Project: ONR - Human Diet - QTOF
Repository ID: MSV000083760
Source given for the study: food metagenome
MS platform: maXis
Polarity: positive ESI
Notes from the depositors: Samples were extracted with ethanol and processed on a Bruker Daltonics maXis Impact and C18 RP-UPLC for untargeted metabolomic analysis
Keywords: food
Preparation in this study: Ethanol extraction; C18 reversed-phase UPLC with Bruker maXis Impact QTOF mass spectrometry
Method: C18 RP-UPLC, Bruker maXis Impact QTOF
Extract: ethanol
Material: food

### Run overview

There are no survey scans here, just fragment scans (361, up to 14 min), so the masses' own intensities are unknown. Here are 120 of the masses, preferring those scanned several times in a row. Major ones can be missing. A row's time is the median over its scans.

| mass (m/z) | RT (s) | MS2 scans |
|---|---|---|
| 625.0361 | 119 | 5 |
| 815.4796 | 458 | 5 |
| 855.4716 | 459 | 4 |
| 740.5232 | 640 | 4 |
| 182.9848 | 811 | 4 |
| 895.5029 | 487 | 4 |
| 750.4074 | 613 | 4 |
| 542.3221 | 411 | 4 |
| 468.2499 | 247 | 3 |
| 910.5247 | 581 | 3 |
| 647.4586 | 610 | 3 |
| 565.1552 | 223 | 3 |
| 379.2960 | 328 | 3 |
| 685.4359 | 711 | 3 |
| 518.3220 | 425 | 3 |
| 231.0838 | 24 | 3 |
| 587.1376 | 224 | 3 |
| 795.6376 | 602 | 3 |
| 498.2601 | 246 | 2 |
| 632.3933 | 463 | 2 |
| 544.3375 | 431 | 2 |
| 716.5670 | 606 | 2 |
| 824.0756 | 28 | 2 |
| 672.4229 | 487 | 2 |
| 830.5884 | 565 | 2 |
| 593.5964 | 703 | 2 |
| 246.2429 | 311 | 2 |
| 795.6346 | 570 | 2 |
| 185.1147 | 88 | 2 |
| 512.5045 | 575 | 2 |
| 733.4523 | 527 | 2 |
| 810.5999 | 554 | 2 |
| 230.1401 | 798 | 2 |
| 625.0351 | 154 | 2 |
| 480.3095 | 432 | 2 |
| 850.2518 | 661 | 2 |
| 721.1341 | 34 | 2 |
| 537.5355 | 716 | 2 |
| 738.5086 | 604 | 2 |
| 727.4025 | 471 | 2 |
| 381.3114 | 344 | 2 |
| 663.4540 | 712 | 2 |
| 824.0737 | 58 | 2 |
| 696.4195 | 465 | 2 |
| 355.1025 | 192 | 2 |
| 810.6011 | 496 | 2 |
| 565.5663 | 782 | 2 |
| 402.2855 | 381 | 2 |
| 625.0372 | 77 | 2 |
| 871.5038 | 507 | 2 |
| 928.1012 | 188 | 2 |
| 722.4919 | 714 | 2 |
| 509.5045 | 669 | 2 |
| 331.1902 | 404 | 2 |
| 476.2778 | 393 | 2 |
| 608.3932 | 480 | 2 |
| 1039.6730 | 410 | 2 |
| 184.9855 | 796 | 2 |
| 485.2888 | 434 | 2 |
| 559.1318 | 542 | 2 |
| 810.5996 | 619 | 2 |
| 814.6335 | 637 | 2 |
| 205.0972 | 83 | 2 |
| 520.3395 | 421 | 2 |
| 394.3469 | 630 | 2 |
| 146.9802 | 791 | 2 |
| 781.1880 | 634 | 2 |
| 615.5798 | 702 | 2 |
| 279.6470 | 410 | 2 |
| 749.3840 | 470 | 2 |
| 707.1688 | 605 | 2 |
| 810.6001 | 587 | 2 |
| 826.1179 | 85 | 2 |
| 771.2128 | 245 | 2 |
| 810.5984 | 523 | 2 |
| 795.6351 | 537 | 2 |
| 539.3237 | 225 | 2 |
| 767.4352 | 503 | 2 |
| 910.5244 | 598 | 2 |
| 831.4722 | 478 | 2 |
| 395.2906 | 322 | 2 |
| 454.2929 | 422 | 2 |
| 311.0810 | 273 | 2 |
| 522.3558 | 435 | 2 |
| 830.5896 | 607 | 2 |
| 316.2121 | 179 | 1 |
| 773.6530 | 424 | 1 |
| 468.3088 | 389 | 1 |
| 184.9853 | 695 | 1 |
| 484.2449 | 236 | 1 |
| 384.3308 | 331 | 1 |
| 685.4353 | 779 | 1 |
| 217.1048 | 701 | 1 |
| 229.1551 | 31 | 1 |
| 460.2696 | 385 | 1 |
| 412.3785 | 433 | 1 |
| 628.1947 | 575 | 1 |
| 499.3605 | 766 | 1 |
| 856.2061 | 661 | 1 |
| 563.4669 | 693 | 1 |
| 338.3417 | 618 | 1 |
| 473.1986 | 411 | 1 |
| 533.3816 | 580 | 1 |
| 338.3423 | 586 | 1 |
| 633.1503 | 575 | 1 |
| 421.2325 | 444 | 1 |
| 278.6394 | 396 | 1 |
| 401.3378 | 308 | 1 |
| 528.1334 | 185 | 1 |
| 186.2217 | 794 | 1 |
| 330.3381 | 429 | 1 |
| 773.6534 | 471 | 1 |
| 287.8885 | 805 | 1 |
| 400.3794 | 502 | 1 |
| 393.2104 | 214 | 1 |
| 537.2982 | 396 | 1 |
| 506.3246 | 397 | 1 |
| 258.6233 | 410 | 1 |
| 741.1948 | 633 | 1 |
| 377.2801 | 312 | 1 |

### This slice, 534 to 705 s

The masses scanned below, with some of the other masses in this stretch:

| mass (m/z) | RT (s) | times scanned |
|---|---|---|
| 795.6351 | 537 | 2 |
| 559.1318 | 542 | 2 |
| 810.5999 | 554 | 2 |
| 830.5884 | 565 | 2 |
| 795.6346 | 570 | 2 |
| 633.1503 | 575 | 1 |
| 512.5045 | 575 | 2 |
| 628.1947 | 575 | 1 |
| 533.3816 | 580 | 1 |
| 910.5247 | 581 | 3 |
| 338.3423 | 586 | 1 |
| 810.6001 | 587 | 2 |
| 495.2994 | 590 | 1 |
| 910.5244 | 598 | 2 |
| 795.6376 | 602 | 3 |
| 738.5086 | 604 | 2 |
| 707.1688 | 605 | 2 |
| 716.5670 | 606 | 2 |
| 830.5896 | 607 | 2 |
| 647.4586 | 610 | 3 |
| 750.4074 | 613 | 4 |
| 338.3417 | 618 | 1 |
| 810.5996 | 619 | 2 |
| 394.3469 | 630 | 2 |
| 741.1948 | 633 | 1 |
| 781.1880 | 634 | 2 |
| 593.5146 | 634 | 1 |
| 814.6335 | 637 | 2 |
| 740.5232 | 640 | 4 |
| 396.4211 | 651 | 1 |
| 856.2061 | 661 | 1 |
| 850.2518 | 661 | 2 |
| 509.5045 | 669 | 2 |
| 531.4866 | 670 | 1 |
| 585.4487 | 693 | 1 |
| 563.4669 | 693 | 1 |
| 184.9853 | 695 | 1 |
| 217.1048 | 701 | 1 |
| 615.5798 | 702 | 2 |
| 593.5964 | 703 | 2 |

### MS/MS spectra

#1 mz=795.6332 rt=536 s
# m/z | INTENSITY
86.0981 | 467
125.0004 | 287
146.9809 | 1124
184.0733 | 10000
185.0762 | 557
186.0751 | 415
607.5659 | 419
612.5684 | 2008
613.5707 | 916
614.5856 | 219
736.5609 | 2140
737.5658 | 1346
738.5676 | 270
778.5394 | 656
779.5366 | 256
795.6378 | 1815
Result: Best ion formula, uncertain: C44H89N2NaO6P+. (p = 0.90).
Fragment ions:
612.5684: C39H75NNaO2+ (C5H14NO4P lost)
736.5609: C41H80NNaO6P+ (C3H9N lost)
795.6378: C44H89N2NaO6P+ (precursor)

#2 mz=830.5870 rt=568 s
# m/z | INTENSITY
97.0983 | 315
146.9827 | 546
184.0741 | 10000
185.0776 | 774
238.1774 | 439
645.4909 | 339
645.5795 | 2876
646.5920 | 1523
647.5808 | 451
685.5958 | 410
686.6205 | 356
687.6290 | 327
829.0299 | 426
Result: Best ion formula, uncertain: C45H85NO10P+. A better scan would help confirm this. (p = 0.64).
Fragment ions:
184.0741: C5H15NO4P+
646.5920: C38H81NO4P+ (C7H4O6 lost)
647.5808: C38H79O7+ (C7H6NO3P lost)

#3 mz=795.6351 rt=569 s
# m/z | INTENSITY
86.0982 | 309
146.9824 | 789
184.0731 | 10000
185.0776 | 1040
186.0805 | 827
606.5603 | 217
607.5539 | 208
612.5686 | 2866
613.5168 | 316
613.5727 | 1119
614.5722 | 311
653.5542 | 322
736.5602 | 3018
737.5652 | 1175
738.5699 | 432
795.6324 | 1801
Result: Best ion formula, uncertain: C44H89N2NaO6P+. (p = 0.90).
Fragment ions:
146.9824: C2H5NaO4P+
612.5686: C39H75NNaO2+ (C5H14NO4P lost)
736.5602: C41H80NNaO6P+ (C3H9N lost)
795.6324: C44H89N2NaO6P+ (precursor)

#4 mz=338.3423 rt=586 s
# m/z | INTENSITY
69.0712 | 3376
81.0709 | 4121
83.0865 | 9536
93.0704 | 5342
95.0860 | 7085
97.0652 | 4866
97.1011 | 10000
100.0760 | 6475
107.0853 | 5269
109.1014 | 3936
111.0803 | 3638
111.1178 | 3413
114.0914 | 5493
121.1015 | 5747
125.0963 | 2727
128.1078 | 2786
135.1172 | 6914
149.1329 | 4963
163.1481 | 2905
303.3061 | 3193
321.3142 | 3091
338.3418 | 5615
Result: Ion C22H44NO+, likely [M+H]+ of C22H43NO; structure open. (p = 0.96).
Fragment ions:
81.0709: C6H9+
83.0865: C6H11+
93.0704: C7H9+
95.0860: C7H11+
97.0652: C6H9O+
97.1011: C7H13+
100.0760: C5H10NO+
107.0853: C8H11+
109.1014: C8H13+
111.0803: C7H11O+
111.1178: C8H15+
114.0914: C6H12NO+
121.1015: C9H13+
125.0963: C8H13O+
128.1078: C7H14NO+
135.1172: C10H15+
149.1329: C11H17+
163.1481: C12H19+
303.3061: C22H39+ (H2O + NH3 lost)
338.3418: C22H44NO+ (precursor)

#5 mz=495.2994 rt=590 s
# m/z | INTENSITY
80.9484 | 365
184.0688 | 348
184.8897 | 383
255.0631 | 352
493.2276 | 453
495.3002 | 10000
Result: The ion is C29H45NaO3P+. Another ion of the same compound would help confirm this.

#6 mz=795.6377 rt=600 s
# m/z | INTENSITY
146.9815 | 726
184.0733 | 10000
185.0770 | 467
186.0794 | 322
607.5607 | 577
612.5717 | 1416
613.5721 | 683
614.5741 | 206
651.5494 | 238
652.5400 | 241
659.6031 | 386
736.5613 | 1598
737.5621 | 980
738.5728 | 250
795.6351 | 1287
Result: Best ion formula, uncertain: C44H89N2NaO6P+. (p = 0.90).
Fragment ions:
146.9815: C2H5NaO4P+
736.5613: C41H80NNaO6P+ (C3H9N lost)
795.6351: C44H89N2NaO6P+ (precursor)

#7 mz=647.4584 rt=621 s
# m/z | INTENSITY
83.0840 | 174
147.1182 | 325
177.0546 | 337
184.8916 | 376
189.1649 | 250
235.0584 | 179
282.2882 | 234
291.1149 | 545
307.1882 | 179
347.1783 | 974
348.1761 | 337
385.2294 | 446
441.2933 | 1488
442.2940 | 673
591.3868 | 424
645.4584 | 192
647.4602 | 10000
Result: Tentatively Irgafos 168, CC(C)(C)c1ccc(OP(Oc2ccc(C(C)(C)C)cc2C(C)(C)C)Oc2ccc(C(C)(C)C)cc2C(C)(C)C)c(C(C)(C)C)c1 (C42H63O3P, [M+H]+). (p = 0.56). Class: Benzene and substituted derivatives. A better scan would help confirm this.
Structure candidates for C42H63O3P [M+H]+, most likely first:
0.56 Irgafos 168, CC(C)(C)c1ccc(OP(Oc2ccc(C(C)(C)C)cc2C(C)(C)C)Oc2ccc(C(C)(C)C)cc2C(C)(C)C)c(C(C)(C)C)c1
0.06 tris(2,6-ditert-butylphenyl) phosphite, CC(C)(C)c1cccc(C(C)(C)C)c1OP(Oc1c(C(C)(C)C)cccc1C(C)(C)C)Oc1c(C(C)(C)C)cccc1C(C)(C)C
0.03 tris[2,4-bis(2-methylpropyl)phenyl] phosphite, CC(C)Cc1ccc(OP(Oc2ccc(CC(C)C)cc2CC(C)C)Oc2ccc(CC(C)C)cc2CC(C)C)c(CC(C)C)c1
0.35 other
Fragment ions:
189.1649: C14H21+
291.1149: C16H20O3P+
347.1783: C20H28O3P+

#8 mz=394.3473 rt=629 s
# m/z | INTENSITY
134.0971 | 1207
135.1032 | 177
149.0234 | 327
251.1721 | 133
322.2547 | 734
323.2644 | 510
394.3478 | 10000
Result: Tentatively DODPA, CC(C)(C)CC(C)(C)c1ccc(Nc2ccc(C(C)(C)CC(C)(C)C)cc2)cc1 (C28H43N, [M+H]+). (p = 0.61). Class: Benzene and substituted derivatives. A better scan would help confirm this.
Structure candidates for C28H43N [M+H]+, most likely first:
0.61 DODPA, CC(C)(C)CC(C)(C)c1ccc(Nc2ccc(C(C)(C)CC(C)(C)C)cc2)cc1
0.13 CCCCCC(C)(C)c1ccc(Nc2ccc(C(C)(C)CCCCC)cc2)cc1
0.26 other
Fragment ions:
134.0971: C9H12N+
322.2547: C23H32N+ (C5H12 lost)
394.3478: C28H44N+ (precursor)

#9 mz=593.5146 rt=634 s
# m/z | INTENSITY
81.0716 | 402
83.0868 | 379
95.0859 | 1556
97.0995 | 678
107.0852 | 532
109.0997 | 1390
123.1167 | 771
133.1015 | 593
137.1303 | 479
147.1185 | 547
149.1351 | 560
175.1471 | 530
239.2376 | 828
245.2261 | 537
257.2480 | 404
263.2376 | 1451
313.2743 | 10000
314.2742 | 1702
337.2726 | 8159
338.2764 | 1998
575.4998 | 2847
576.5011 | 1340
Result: Best ion formula, uncertain: C37H69O5+. Another ion of the same compound would help confirm this.

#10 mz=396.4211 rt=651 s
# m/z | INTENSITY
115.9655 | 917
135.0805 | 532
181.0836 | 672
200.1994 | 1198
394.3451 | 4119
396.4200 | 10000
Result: Best ion formula, uncertain: C26H54NO+. A better scan would help confirm this.

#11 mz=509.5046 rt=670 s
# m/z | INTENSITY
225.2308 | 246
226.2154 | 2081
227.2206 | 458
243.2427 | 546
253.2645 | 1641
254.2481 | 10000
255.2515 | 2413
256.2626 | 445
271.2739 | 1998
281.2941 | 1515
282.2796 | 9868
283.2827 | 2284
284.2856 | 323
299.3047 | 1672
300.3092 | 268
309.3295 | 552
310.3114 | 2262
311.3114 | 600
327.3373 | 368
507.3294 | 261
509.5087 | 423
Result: [M+H]+ of C32H64N2O2; a weak lead is N-[2-(tetradecanoylamino)ethyl]hexadecanamide, CCCCCCCCCCCCCCCC(=O)NCCNC(=O)CCCCCCCCCCCCC or something close to it. (p = 0.50). Class: Fatty Acyls.
Fragment ions:
243.2427: C14H31N2O+
253.2645: C16H33N2+
254.2481: C16H32NO+
271.2739: C16H35N2O+
282.2796: C18H36NO+
310.3114: C20H40NO+ (C12H25NO lost)
509.5087: C32H65N2O2+ (precursor)

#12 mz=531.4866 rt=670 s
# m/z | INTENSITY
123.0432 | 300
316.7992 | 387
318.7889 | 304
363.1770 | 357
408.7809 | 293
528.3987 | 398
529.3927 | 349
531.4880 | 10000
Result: Comes out with scan 11, and together they fit one molecule, C32H64N2O2, as [M+H]+ there and [M+Na]+ here. That would make the ion C32H64N2NaO2+.

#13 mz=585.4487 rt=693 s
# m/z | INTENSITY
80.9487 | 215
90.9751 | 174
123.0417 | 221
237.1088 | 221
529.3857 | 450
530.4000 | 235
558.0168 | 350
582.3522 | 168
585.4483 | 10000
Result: Best ion formula, uncertain: C35H62NaO5+. A better scan would help confirm this.

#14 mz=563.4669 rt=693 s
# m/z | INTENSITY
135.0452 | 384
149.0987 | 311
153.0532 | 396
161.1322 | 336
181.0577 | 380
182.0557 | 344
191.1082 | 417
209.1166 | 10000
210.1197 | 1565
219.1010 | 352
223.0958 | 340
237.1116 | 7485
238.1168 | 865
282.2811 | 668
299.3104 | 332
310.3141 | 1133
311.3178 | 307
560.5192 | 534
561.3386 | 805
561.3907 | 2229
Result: Best ion formula, uncertain: C35H63O5+. Another ion of the same compound would help confirm this.

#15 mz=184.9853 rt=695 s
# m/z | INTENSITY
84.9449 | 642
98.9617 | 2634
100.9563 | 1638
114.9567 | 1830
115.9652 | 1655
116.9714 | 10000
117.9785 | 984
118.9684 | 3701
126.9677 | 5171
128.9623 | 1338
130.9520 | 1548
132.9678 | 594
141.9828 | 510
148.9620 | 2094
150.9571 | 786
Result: Reads as inorganic or metal-containing ion. (p = 0.80)

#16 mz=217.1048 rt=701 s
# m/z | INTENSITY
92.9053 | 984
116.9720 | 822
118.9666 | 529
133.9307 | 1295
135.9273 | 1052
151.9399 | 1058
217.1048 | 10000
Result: Reads as inorganic or metal-containing ion. (p = 0.80)

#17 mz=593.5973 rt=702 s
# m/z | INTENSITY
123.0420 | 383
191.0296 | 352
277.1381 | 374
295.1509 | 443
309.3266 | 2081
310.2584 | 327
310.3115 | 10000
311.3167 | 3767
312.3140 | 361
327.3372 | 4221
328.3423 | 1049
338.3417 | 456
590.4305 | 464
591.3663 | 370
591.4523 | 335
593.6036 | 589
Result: [M+H]+ of C38H76N2O2; a weak lead is CCCCCCCCCCCCCCCCCC(=O)NCCNC(=O)CCCCCCCCCCCCCCCCC or something close to it. (p = 0.63).
Fragment ions:
309.3266: C20H41N2+
310.3115: C20H40NO+
327.3372: C20H43N2O+
338.3417: C22H44NO+
593.6036: C38H77N2O2+ (precursor)

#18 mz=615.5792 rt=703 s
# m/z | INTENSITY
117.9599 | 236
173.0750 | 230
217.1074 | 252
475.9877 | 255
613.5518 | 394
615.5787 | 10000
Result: Appears at about the same time as scan 17, and the two masses fit one molecule, C38H76N2O2, as [M+H]+ there and [M+Na]+ here. So this ion is probably C38H76N2NaO2+.

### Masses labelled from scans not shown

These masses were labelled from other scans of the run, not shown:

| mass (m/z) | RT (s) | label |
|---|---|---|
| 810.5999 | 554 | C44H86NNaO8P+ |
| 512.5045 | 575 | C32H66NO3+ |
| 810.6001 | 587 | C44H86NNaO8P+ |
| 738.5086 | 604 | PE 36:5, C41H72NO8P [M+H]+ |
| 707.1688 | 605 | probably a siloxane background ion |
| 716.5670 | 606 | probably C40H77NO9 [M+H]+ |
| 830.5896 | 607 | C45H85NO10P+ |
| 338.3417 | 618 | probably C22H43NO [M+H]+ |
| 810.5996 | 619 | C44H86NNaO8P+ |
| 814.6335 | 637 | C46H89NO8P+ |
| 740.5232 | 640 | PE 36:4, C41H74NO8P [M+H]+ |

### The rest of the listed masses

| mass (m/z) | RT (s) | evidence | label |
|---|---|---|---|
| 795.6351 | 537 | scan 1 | tentatively C44H89N2NaO6P+ |
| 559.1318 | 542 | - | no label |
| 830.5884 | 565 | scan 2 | tentatively C45H85NO10P+ |
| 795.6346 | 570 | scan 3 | tentatively C44H89N2NaO6P+ |
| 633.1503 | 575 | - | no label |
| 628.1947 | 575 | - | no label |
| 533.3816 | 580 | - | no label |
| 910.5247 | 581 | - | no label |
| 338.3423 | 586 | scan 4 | probably C22H43NO [M+H]+ |
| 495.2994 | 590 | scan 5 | probably C29H45NaO3P+ |
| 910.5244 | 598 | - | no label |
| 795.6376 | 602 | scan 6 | tentatively C44H89N2NaO6P+ |
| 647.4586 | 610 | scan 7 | tentatively Irgafos 168, C42H63O3P [M+H]+, usually a lab contaminant |
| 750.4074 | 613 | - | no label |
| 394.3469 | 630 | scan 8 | tentatively DODPA, C28H43N [M+H]+, usually a lab contaminant |
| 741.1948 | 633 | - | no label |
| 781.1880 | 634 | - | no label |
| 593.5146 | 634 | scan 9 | tentatively C37H69O5+ |
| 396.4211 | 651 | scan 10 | tentatively C26H54NO+ |
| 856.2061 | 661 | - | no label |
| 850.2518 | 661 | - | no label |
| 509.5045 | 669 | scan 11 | tentatively N-[2-(tetradecanoylamino)ethyl]hexadecanamide or an isomer, C32H64N2O2 [M+H]+, usually a lab contaminant |
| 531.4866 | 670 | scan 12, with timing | probably [M+Na]+ of the molecule that gives 509.5045 (C32H64N2O2), usually a lab contaminant |
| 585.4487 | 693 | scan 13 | tentatively C35H62NaO5+ |
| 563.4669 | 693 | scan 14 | tentatively C35H63O5+ |
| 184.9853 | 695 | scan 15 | probably an inorganic or metal-containing ion |
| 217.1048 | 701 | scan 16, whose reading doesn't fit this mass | no label |
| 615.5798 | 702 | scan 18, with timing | probably [M+Na]+ of the molecule that gives 593.5964 (C38H76N2O2), usually a lab contaminant |
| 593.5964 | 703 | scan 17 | tentatively CCCCCCCCCCCCCCCCCC(=O)NCCNC(=O)CCCCCCCCCCCCCCCCC or an isomer, C38H76N2O2 [M+H]+, usually a lab contaminant |

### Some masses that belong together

- At 669 s, 2 masses probably come from one molecule, tentatively N-[2-(tetradecanoylamino)ethyl]hexadecanamide or an isomer (C32H64N2O2), usually a lab contaminant: 509.5045 [M+H]+ and 531.4866 [M+Na]+.
- At 703 s, 2 masses probably come from one molecule, tentatively CCCCCCCCCCCCCCCCCC(=O)NCCNC(=O)CCCCCCCCCCCCCCCCC or an isomer (C38H76N2O2), usually a lab contaminant: 593.5964 [M+H]+ and 615.5798 [M+Na]+.